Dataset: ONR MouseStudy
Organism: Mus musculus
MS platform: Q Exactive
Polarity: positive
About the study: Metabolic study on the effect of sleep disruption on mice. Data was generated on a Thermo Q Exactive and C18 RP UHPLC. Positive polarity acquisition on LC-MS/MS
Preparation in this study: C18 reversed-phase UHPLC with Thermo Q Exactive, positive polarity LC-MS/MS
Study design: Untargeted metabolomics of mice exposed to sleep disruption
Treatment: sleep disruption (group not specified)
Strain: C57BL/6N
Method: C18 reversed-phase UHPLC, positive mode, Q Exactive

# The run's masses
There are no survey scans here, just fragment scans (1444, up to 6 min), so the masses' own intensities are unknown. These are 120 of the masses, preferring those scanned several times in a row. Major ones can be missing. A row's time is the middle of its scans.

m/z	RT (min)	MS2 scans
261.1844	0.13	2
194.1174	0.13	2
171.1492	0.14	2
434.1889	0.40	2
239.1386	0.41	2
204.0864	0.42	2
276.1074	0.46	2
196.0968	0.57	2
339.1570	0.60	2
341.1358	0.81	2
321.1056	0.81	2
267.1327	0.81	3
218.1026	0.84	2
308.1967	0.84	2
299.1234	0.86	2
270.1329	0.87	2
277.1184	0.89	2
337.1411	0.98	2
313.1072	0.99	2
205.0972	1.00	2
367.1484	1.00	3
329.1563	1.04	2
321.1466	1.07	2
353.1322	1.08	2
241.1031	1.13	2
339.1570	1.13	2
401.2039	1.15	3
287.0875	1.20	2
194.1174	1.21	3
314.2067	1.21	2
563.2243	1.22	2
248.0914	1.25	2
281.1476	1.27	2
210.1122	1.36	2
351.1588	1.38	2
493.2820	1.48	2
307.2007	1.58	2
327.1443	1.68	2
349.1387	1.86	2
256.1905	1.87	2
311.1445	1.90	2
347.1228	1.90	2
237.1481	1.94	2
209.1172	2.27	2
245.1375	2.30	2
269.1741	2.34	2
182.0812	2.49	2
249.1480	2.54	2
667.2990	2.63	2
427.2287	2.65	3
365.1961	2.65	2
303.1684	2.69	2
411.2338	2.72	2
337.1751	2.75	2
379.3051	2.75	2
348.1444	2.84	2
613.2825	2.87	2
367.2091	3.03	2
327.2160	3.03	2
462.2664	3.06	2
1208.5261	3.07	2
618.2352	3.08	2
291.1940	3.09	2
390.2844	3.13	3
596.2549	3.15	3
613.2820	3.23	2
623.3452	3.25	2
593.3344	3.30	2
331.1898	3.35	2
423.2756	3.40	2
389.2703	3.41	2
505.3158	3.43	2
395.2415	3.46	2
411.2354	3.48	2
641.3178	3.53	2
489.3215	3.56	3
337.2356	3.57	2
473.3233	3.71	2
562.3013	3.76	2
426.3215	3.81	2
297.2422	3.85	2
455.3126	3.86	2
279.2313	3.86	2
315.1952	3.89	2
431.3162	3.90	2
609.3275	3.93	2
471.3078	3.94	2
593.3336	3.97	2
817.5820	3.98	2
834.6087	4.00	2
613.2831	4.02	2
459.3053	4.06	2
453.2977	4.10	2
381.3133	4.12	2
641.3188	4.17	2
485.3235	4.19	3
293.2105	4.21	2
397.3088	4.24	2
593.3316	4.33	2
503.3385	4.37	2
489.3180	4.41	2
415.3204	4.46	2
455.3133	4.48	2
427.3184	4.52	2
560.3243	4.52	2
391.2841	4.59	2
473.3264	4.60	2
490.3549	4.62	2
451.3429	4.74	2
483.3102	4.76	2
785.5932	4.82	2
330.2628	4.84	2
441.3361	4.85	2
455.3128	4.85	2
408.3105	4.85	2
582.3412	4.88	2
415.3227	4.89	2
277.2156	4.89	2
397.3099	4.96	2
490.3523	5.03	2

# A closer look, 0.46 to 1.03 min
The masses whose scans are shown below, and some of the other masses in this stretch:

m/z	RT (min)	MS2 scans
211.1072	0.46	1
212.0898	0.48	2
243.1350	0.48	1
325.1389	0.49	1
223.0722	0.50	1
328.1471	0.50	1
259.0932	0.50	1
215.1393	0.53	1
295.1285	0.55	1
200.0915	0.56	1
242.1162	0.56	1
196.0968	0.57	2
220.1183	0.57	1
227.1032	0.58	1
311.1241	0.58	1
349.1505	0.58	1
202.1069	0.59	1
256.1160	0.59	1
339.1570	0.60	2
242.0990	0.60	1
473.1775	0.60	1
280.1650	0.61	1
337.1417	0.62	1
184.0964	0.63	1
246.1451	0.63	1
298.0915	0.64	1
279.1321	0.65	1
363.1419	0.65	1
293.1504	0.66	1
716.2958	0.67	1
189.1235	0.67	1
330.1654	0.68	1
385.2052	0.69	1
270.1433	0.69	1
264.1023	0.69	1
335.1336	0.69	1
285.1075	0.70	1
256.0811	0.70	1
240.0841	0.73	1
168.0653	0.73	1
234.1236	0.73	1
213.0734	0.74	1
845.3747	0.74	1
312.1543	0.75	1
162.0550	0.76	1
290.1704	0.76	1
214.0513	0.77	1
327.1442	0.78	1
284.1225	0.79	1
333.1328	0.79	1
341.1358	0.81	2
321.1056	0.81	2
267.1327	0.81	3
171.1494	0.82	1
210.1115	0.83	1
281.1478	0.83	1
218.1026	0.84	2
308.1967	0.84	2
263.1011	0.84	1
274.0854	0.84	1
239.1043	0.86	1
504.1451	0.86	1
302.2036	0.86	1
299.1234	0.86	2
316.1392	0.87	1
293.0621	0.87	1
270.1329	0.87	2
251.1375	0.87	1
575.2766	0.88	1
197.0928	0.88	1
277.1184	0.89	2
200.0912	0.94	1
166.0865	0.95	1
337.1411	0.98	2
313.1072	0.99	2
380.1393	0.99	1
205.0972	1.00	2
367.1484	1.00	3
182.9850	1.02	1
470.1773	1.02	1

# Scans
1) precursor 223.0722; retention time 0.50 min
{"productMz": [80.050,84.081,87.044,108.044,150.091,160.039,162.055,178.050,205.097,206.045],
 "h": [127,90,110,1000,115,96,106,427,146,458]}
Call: Ion C10H11N2O4+, likely [M+H]+ of C10H10N2O4; structure open.
Annotated peaks:
206.045 C10H8NO4+
178.050 C9H8NO3+
162.055 C9H8NO2+
160.039 C9H6NO2+
108.044 C6H6NO+
87.044 C4H7O2+
80.050 C5H6N+

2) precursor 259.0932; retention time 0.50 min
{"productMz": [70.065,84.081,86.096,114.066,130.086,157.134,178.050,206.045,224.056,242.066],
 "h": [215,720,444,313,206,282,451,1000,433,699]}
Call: Ion formula C10H15N2O6+; adduct and structure open.
Annotated peaks:
242.066 C10H12NO6+
224.056 C10H10NO5+
206.045 C10H8NO4+
178.050 C9H8NO3+
130.086 C6H12NO2+
86.096 C5H12N+
84.081 C5H10N+
70.065 C4H8N+

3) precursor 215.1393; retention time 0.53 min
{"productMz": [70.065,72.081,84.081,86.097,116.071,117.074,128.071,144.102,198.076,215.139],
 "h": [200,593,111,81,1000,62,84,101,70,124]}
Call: [M+H]+ of C10H18N2O3. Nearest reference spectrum Valylproline, CC(C)C(N)C(=O)N1CCCC1C(=O)O; the fit is partial, so an isomer is as likely. Compound class: Carboxylic acids and derivatives.
Annotated peaks:
215.139 C10H19N2O3+ precursor
116.071 C5H10NO2+
86.097 C5H12N+
84.081 C5H10N+
72.081 C4H10N+
70.065 C4H8N+

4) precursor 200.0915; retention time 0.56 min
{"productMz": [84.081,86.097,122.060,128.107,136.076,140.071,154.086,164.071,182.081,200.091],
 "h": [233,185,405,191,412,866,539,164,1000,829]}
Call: Ion formula C9H14NO4+; adduct and structure open.
Annotated peaks:
200.091 C9H14NO4+ precursor
182.081 C9H12NO3+
164.071 C9H10NO2+
154.086 C8H12NO2+
140.071 C7H10NO2+
136.076 C8H10NO+
128.107 C7H14NO+
122.060 C7H8NO+
86.097 C5H12N+
84.081 C5H10N+

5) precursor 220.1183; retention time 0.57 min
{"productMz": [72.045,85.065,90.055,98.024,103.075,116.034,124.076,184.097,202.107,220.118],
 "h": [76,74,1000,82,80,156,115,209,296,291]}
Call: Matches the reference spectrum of pantothenic acid. Formula C9H17NO5, ion [M+H]+, structure C(O)(C(=O)NCCC(=O)O)C(C)(C)CO. Compound class: Organic oxygen compounds > Organooxygen compounds.
Annotated peaks:
220.118 C9H18NO5+ precursor
202.107 C9H16NO4+
184.097 C9H14NO3+
124.076 C7H10NO+
116.034 C4H6NO3+
103.075 C5H11O2+
98.024 C4H4NO2+
90.055 C3H8NO2+
85.065 C5H9O+
72.045 C3H6NO+

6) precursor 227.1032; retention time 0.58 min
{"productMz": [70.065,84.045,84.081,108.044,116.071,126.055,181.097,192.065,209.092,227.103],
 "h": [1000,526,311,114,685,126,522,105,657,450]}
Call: Level 3: C10H14N2O4 | [M+H]+ | PyroGlu-Pro or isomer | O=C1CCC(C(=O)N2CCCC2C(=O)O)N1. Compound class: Organic acids and derivatives > Carboxylic acids and derivatives.
Annotated peaks:
227.103 C10H15N2O4+ precursor
209.092 C10H13N2O3+
181.097 C9H13N2O2+
116.071 C5H10NO2+
84.081 C5H10N+
84.045 C4H6NO+
70.065 C4H8N+

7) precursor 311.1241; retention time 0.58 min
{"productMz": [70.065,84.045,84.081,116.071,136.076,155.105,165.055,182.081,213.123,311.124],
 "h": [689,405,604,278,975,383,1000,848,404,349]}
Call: [M+H]+ of C14H18N2O6: Glutamyltyrosine, NC(CCC(=O)NC(Cc1ccc(O)cc1)C(=O)O)C(=O)O. Class: Carboxylic acids and derivatives.
Annotated peaks:
311.124 C14H19N2O6+ precursor
213.123 C10H17N2O3+
182.081 C9H12NO3+
165.055 C9H9O3+
155.105 C9H15O2+
136.076 C8H10NO+ tyrosine immonium
116.071 C5H10NO2+
84.081 C5H10N+
84.045 C4H6NO+
70.065 C4H8N+
Structure candidates for C14H18N2O6 [M+H]+, most likely first:
Glutamyltyrosine, NC(CCC(=O)NC(Cc1ccc(O)cc1)C(=O)O)C(=O)O: 90%
none of these: 10%

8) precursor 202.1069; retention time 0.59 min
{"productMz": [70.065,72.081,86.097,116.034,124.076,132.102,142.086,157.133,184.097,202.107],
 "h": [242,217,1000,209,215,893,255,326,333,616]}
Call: Appears at about the same time as scan 5, and the two masses fit one molecule, C9H17NO5, as [M+H]+ there and [M+H-H2O]+ here. So this ion is probably C9H16NO4+.
Annotated peaks:
202.107 C9H16NO4+ precursor
184.097 C9H14NO3+
142.086 C7H12NO2+
132.102 C6H14NO2+
124.076 C7H10NO+
116.034 C4H6NO3+
86.097 C5H12N+
72.081 C4H10N+
70.065 C4H8N+

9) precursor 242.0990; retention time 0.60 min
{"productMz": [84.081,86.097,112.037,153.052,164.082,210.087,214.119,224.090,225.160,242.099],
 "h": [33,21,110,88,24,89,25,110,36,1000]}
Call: Comes out with scan 5, and the two masses fit one molecule, C9H17NO5, as [M+H]+ there and [M+Na]+ here. That would make the ion C9H17NNaO5+.
Annotated peaks:
242.099 C9H17NNaO5+ precursor
224.090 C9H15NNaO4+
153.052 C6H10NaO3+
112.037 C3H7NNaO2+
86.097 C5H12N+
84.081 C5H10N+
Structure candidates for C9H17NO5 [M+Na]+, most likely first:
pantothenic acid, CC(C)(CO)C(O)C(=O)NCCC(=O)O: 28%
none of these: 72%

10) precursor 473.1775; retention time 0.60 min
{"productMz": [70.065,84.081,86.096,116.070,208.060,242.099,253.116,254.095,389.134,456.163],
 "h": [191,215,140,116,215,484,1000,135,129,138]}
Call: Ion C20H29N2O11+, likely [M+H]+ of C20H28N2O11; structure open. Class: Carboxylic acids and derivatives. A better scan would help confirm this.
Annotated peaks:
389.134 C19H21N2O7+
254.095 C19H12N+
208.060 C10H10NO4+
116.070 C5H10NO2+
86.096 C5H12N+
84.081 C5H10N+
70.065 C4H8N+
Structure candidates for C20H28N2O11 [M+H]+, most likely first:
O=C(CCC(NCC(=O)C(O)C(O)C(O)CO)C(=O)O)NC(Cc1ccc(O)cc1)C(=O)O (in silico): 10%
none of these: 90%

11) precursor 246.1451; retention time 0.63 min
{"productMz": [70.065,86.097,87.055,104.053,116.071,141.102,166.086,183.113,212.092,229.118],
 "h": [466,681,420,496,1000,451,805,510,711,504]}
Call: Ion formula C10H20N3O4+; adduct and structure open. Class: Carboxylic acids and derivatives.
Annotated peaks:
229.118 C10H17N2O4+
183.113 C9H15N2O2+
166.086 C9H12NO2+
141.102 C7H13N2O+
116.071 C5H10NO2+
87.055 C3H7N2O+
86.097 C5H12N+
70.065 C4H8N+

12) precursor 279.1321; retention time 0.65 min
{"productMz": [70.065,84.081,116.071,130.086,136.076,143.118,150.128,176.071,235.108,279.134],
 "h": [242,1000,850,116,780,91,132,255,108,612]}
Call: Ion C14H19N2O4+, likely [M+H]+ of C14H18N2O4; structure open.
Annotated peaks:
279.134 C14H19N2O4+ precursor
235.108 C12H15N2O3+
176.071 C10H10NO2+
150.128 C10H16N+
143.118 C7H15N2O+
136.076 C8H10NO+
130.086 C6H12NO2+
116.071 C5H10NO2+
84.081 C5H10N+
70.065 C4H8N+
Structure candidates for C14H18N2O4 [M+H]+, most likely first:
tyrosyl-proline, NC(Cc1ccc(O)cc1)C(=O)N1CCCC1C(=O)O: 15%
none of these: 85%

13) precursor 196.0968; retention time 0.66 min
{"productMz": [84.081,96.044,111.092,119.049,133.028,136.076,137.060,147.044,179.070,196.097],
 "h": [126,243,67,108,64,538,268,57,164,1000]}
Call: Tentative composition C10H14NO3+.
Annotated peaks:
196.097 C10H14NO3+ precursor
179.070 C10H11O3+
147.044 C9H7O2+
137.060 C8H9O2+
136.076 C8H10NO+
133.028 C8H5O2+
119.049 C8H7O+
96.044 C5H6NO+
84.081 C5H10N+

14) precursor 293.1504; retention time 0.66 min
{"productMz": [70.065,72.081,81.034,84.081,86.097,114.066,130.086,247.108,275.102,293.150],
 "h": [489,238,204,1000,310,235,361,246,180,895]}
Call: Tentative composition C15H21N2O4+.
Annotated peaks:
293.150 C15H21N2O4+ precursor
247.108 C13H15N2O3+
130.086 C6H12NO2+
86.097 C5H12N+
84.081 C5H10N+
81.034 C5H5O+
72.081 C4H10N+
70.065 C4H8N+

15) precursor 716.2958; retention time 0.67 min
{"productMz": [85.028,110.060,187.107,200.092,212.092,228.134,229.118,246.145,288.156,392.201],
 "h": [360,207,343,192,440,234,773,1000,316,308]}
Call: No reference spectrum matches. Formula: undetermined. By mass alone: 85.028 C4H5O2+.

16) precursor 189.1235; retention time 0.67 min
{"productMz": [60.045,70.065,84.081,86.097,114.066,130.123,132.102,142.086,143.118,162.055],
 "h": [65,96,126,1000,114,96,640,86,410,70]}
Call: Ion C8H17N2O3+, likely [M+H]+ of C8H16N2O3; structure open. Class: Carboxylic acids and derivatives.
Annotated peaks:
143.118 C7H15N2O+
142.086 C7H12NO2+
132.102 C6H14NO2+
130.123 C7H16NO+
86.097 C5H12N+
84.081 C5H10N+
70.065 C4H8N+
60.045 C2H6NO+
Structure candidates for C8H16N2O3 [M+H]+, most likely first:
Gly-Ile, CCC(C)C(NC(=O)CN)C(=O)O: 15%
Gly-Leu, CC(C)CC(NC(=O)CN)C(=O)O: 12%
none of these: 73%

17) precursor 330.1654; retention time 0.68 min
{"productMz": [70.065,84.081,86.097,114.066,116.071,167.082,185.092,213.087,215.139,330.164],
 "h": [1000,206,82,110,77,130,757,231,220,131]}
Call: Ion C14H24N3O6+, likely [M+H]+ of C14H23N3O6; structure open.
Annotated peaks:
330.164 C14H24N3O6+ precursor
215.139 C10H19N2O3+
213.087 C9H13N2O4+
185.092 C8H13N2O3+
167.082 C8H11N2O2+
116.071 C5H10NO2+
114.066 C4H8N3O+
86.097 C5H12N+
84.081 C5H10N+
70.065 C4H8N+

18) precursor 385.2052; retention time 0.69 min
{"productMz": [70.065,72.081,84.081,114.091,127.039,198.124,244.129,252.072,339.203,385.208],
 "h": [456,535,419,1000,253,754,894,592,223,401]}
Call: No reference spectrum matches. Candidate ion formulas, none certain: C17H29N4O6+ 0.11. By mass alone: 84.081 C5H10N+, 72.081 C4H10N+, 70.065 C4H8N+. Possible markers: 84.081 (lysine or pipecolate immonium), 70.065 (proline immonium).

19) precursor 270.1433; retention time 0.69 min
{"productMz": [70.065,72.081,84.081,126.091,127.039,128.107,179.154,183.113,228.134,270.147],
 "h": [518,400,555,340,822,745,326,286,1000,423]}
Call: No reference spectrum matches. Candidate ion formulas, none certain: C12H20N3O4+ 0.11. Precursor loses C2H2O to 228.134. By mass alone: 84.081 C5H10N+, 72.081 C4H10N+, 70.065 C4H8N+. Possible markers: 84.081 (lysine or pipecolate immonium), 70.065 (proline immonium).

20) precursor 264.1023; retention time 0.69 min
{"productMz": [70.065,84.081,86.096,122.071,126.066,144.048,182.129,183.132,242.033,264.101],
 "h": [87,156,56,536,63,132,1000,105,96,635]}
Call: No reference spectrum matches. Formula: undetermined. By mass alone: 86.096 C5H12N+, 84.081 C5H10N+, 70.065 C4H8N+. Possible markers: 84.081 (lysine or pipecolate immonium).

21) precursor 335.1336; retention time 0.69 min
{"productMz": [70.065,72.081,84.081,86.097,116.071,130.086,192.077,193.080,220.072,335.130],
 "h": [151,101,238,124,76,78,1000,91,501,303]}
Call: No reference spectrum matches. Formula: undetermined. By mass alone: 116.071 C5H10NO2+, 86.097 C5H12N+, 84.081 C5H10N+, 72.081 C4H10N+, 70.065 C4H8N+. Possible markers: 84.081 (lysine or pipecolate immonium), 70.065 (proline immonium).

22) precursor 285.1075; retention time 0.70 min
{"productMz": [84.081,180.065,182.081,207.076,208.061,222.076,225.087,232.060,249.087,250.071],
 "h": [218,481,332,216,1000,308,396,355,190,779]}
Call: Ion formula C12H17N2O6+; adduct and structure open.
Annotated peaks:
250.071 C12H12NO5+
249.087 C12H13N2O4+
232.060 C12H10NO4+
225.087 C10H13N2O4+
222.076 C11H12NO4+
208.061 C10H10NO4+
207.076 C10H11N2O3+
182.081 C9H12NO3+
180.065 C9H10NO3+
84.081 C5H10N+

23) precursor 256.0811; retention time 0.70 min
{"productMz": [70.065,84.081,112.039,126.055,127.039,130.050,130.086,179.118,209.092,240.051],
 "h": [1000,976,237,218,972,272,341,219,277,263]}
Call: Ion C11H14NO6+, likely [M+H]+ of C11H13NO6; structure open.
Annotated peaks:
240.051 C10H10NO6+
130.050 C5H8NO3+
127.039 C6H7O3+
126.055 C6H8NO2+
112.039 C5H6NO2+
84.081 C5H10N+
70.065 C4H8N+

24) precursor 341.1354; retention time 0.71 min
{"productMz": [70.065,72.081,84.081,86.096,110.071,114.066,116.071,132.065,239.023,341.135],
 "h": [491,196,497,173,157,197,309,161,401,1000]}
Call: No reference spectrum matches. Candidate ion formulas, none certain: C15H21N2O7+ 0.16; C12H25N2O7S+ 0.13. By mass alone: 132.065 C5H10NO3+, 116.071 C5H10NO2+, 86.096 C5H12N+, 84.081 C5H10N+, 72.081 C4H10N+, 70.065 C4H8N+. Possible markers: 86.096 (leucine or isoleucine immonium), 84.081 (lysine or pipecolate immonium), 70.065 (proline immonium).

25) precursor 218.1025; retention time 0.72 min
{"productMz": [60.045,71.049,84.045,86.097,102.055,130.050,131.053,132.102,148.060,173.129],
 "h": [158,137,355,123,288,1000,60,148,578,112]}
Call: Ion C9H16NO5+, likely [M+H]+ of C9H15NO5; structure open. Class: Carboxylic acids and derivatives.
Annotated peaks:
148.060 C5H10NO4+
132.102 C6H14NO2+
130.050 C5H8NO3+
102.055 C4H8NO2+
86.097 C5H12N+
84.045 C4H6NO+
71.049 C4H7O+
60.045 C2H6NO+
Structure candidates for C9H15NO5 [M+H]+, most likely first:
2-(butanoylamino)pentanedioic acid, CCCC(=O)NC(CCC(=O)O)C(=O)O: 42%
none of these: 58%

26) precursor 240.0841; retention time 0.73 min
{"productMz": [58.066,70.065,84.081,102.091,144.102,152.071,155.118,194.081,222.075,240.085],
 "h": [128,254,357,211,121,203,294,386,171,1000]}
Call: Ion C9H15NNaO5+, likely [M+Na]+ of C9H15NO5; structure open. This ion alone may not settle the call.
Annotated peaks:
240.085 C9H15NNaO5+ precursor
222.075 C9H13NNaO4+
152.071 C8H10NO2+
144.102 C7H14NO2+
102.091 C5H12NO+
84.081 C5H10N+
70.065 C4H8N+
58.066 C3H8N+

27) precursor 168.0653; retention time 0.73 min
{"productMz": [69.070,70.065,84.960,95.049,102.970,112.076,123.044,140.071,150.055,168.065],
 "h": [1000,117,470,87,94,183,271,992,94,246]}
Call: Ion formula C8H10NO3+; adduct and structure open.
Annotated peaks:
168.065 C8H10NO3+ precursor
150.055 C8H8NO2+
140.071 C7H10NO2+
123.044 C7H7O2+
112.076 C6H10NO+
95.049 C6H7O+
70.065 C4H8N+
69.070 C5H9+

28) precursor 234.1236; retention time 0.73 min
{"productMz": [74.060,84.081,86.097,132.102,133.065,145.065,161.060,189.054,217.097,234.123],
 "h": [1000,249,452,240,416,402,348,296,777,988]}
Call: Ion formula C12H16N3O2+; adduct and structure open.
Annotated peaks:
234.123 C12H16N3O2+ precursor
217.097 C12H13N2O2+
161.060 C10H9O2+
145.065 C10H9O+
133.065 C9H9O+
86.097 C5H12N+
84.081 C5H10N+
74.060 C3H8NO+

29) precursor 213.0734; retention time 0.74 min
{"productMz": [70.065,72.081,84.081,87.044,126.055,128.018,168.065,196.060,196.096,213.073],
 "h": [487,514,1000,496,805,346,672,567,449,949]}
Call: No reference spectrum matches. Formula: undetermined. By mass alone: 87.044 C4H7O2+, 70.065 C4H8N+. Possible markers: 70.065 (proline immonium).

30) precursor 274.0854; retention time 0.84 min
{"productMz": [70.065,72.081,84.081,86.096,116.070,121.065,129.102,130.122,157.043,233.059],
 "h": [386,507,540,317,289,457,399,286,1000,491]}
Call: Tentative composition C18H12NO2+. A better scan would help confirm this.

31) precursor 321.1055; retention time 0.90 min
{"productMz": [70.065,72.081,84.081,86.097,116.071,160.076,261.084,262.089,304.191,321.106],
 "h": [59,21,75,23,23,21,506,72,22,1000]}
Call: Tentative composition C13H18N2NaO6+. This ion alone may not settle the call.
Annotated peaks:
321.106 C13H18N2NaO6+ precursor
261.084 C11H14N2NaO4+
160.076 C10H10NO+
116.071 C5H10NO2+
86.097 C5H12N+
84.081 C5H10N+
72.081 C4H10N+
70.065 C4H8N+

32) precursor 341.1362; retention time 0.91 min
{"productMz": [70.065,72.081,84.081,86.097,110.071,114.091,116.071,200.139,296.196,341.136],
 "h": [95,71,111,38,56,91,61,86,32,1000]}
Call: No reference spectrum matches. Candidate ion formulas, none certain: C15H21N2O7+ 0.13. By mass alone: 116.071 C5H10NO2+, 86.097 C5H12N+, 84.081 C5H10N+, 72.081 C4H10N+, 70.065 C4H8N+. Possible markers: 86.097 (leucine or isoleucine immonium), 84.081 (lysine or pipecolate immonium), 70.065 (proline immonium).

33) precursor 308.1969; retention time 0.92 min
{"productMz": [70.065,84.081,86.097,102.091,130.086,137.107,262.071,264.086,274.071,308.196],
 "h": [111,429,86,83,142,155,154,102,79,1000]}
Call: Ion C16H26N3O3+, likely [M+H]+ of C16H25N3O3; structure open.
Annotated peaks:
308.196 C16H26N3O3+ precursor
137.107 C8H13N2+
130.086 C6H12NO2+
102.091 C5H12NO+
86.097 C5H12N+
84.081 C5H10N+
70.065 C4H8N+

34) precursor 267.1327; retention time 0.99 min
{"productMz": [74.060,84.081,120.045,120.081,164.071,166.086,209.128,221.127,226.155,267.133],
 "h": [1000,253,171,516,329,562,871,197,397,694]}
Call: Tentatively H-Thr-Phe-OH, CC(O)C(N)C(=O)NC(Cc1ccccc1)C(=O)O or a related isomer (C13H18N2O4, [M+H]+). Class: Carboxylic acids and derivatives.
Annotated peaks:
267.133 C13H19N2O4+ precursor
221.127 C12H17N2O2+
209.128 C11H17N2O2+
166.086 C9H12NO2+
164.071 C9H10NO2+
120.081 C8H10N+
120.045 C7H6NO+
84.081 C5H10N+
74.060 C3H8NO+

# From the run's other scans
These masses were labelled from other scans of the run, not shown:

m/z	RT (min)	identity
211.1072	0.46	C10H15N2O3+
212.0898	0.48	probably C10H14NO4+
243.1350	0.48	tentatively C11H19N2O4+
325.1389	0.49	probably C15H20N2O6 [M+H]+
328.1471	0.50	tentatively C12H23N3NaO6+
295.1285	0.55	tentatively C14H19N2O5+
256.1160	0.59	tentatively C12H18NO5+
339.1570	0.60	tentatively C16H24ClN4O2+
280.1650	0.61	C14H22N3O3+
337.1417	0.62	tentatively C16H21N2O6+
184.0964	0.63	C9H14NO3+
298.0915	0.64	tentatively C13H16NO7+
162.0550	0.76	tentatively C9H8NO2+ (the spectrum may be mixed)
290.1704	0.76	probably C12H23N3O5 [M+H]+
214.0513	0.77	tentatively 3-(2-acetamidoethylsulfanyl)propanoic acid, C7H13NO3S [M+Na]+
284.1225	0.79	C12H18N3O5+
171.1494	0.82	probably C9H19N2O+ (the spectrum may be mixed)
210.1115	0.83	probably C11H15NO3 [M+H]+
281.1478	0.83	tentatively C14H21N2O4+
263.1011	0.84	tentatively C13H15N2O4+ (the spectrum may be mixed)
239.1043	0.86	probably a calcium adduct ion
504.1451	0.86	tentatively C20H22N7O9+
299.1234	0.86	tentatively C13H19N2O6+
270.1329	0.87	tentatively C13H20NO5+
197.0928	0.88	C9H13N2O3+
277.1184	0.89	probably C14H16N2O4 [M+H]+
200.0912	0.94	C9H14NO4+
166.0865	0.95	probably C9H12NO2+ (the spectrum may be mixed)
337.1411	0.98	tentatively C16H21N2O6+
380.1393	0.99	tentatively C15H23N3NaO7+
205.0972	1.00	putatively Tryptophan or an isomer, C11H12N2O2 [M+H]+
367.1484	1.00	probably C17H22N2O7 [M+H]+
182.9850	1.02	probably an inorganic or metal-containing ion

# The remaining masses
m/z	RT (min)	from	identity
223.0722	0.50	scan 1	probably C10H10N2O4 [M+H]+
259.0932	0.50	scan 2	C10H15N2O6+
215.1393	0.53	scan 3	tentatively Valylproline or an isomer, C10H18N2O3 [M+H]+
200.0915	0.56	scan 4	C9H14NO4+
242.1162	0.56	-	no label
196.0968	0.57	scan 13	tentatively C10H14NO3+
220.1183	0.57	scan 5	putatively pantothenic acid, C9H17NO5 [M+H]+
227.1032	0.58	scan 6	tentatively PyroGlu-Pro or an isomer, C10H14N2O4 [M+H]+
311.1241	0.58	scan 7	Glutamyltyrosine, C14H18N2O6 [M+H]+
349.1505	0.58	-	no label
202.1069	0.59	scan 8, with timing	probably [M+H-H2O]+ of the molecule that gives 220.1183 (putatively pantothenic acid)
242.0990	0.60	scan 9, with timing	probably [M+Na]+ of the molecule that gives 220.1183 (putatively pantothenic acid)
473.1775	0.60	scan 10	probably C20H28N2O11 [M+H]+
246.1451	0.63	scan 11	C10H20N3O4+
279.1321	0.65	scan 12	probably C14H18N2O4 [M+H]+
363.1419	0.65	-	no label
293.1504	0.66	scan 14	tentatively C15H21N2O4+
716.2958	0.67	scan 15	no label
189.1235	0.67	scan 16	probably C8H16N2O3 [M+H]+
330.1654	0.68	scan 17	probably C14H23N3O6 [M+H]+
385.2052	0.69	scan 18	no label
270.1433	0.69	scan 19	no label
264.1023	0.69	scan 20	no label
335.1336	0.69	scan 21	no label
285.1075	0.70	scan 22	C12H17N2O6+
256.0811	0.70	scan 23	probably C11H13NO6 [M+H]+
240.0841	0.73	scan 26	probably C9H15NO5 [M+Na]+
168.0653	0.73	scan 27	C8H10NO3+
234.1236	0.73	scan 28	C12H16N3O2+
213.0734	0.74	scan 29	no label
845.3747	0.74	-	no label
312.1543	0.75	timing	probably [M+Na]+ of the molecule that gives 290.1704 (C12H23N3O5)
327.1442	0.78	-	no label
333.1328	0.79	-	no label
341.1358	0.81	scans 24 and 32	no label
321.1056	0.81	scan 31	tentatively C13H18N2NaO6+
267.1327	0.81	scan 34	tentatively H-Thr-Phe-OH or an isomer, C13H18N2O4 [M+H]+
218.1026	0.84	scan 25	probably C9H15NO5 [M+H]+
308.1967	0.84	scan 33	probably C16H25N3O3 [M+H]+
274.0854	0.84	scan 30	tentatively C18H12NO2+
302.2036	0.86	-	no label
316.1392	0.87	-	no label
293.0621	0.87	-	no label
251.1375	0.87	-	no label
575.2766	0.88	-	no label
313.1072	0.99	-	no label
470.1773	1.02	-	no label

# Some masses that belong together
- At 0.57 min, 3 masses probably come from one molecule, putatively pantothenic acid (C9H17NO5): 220.1183 [M+H]+, 242.0990 [M+Na]+ and 202.1069 [M+H-H2O]+.
- At 0.76 min, 2 masses probably come from one molecule, C12H23N3O5: 290.1704 [M+H]+ and 312.1543 [M+Na]+.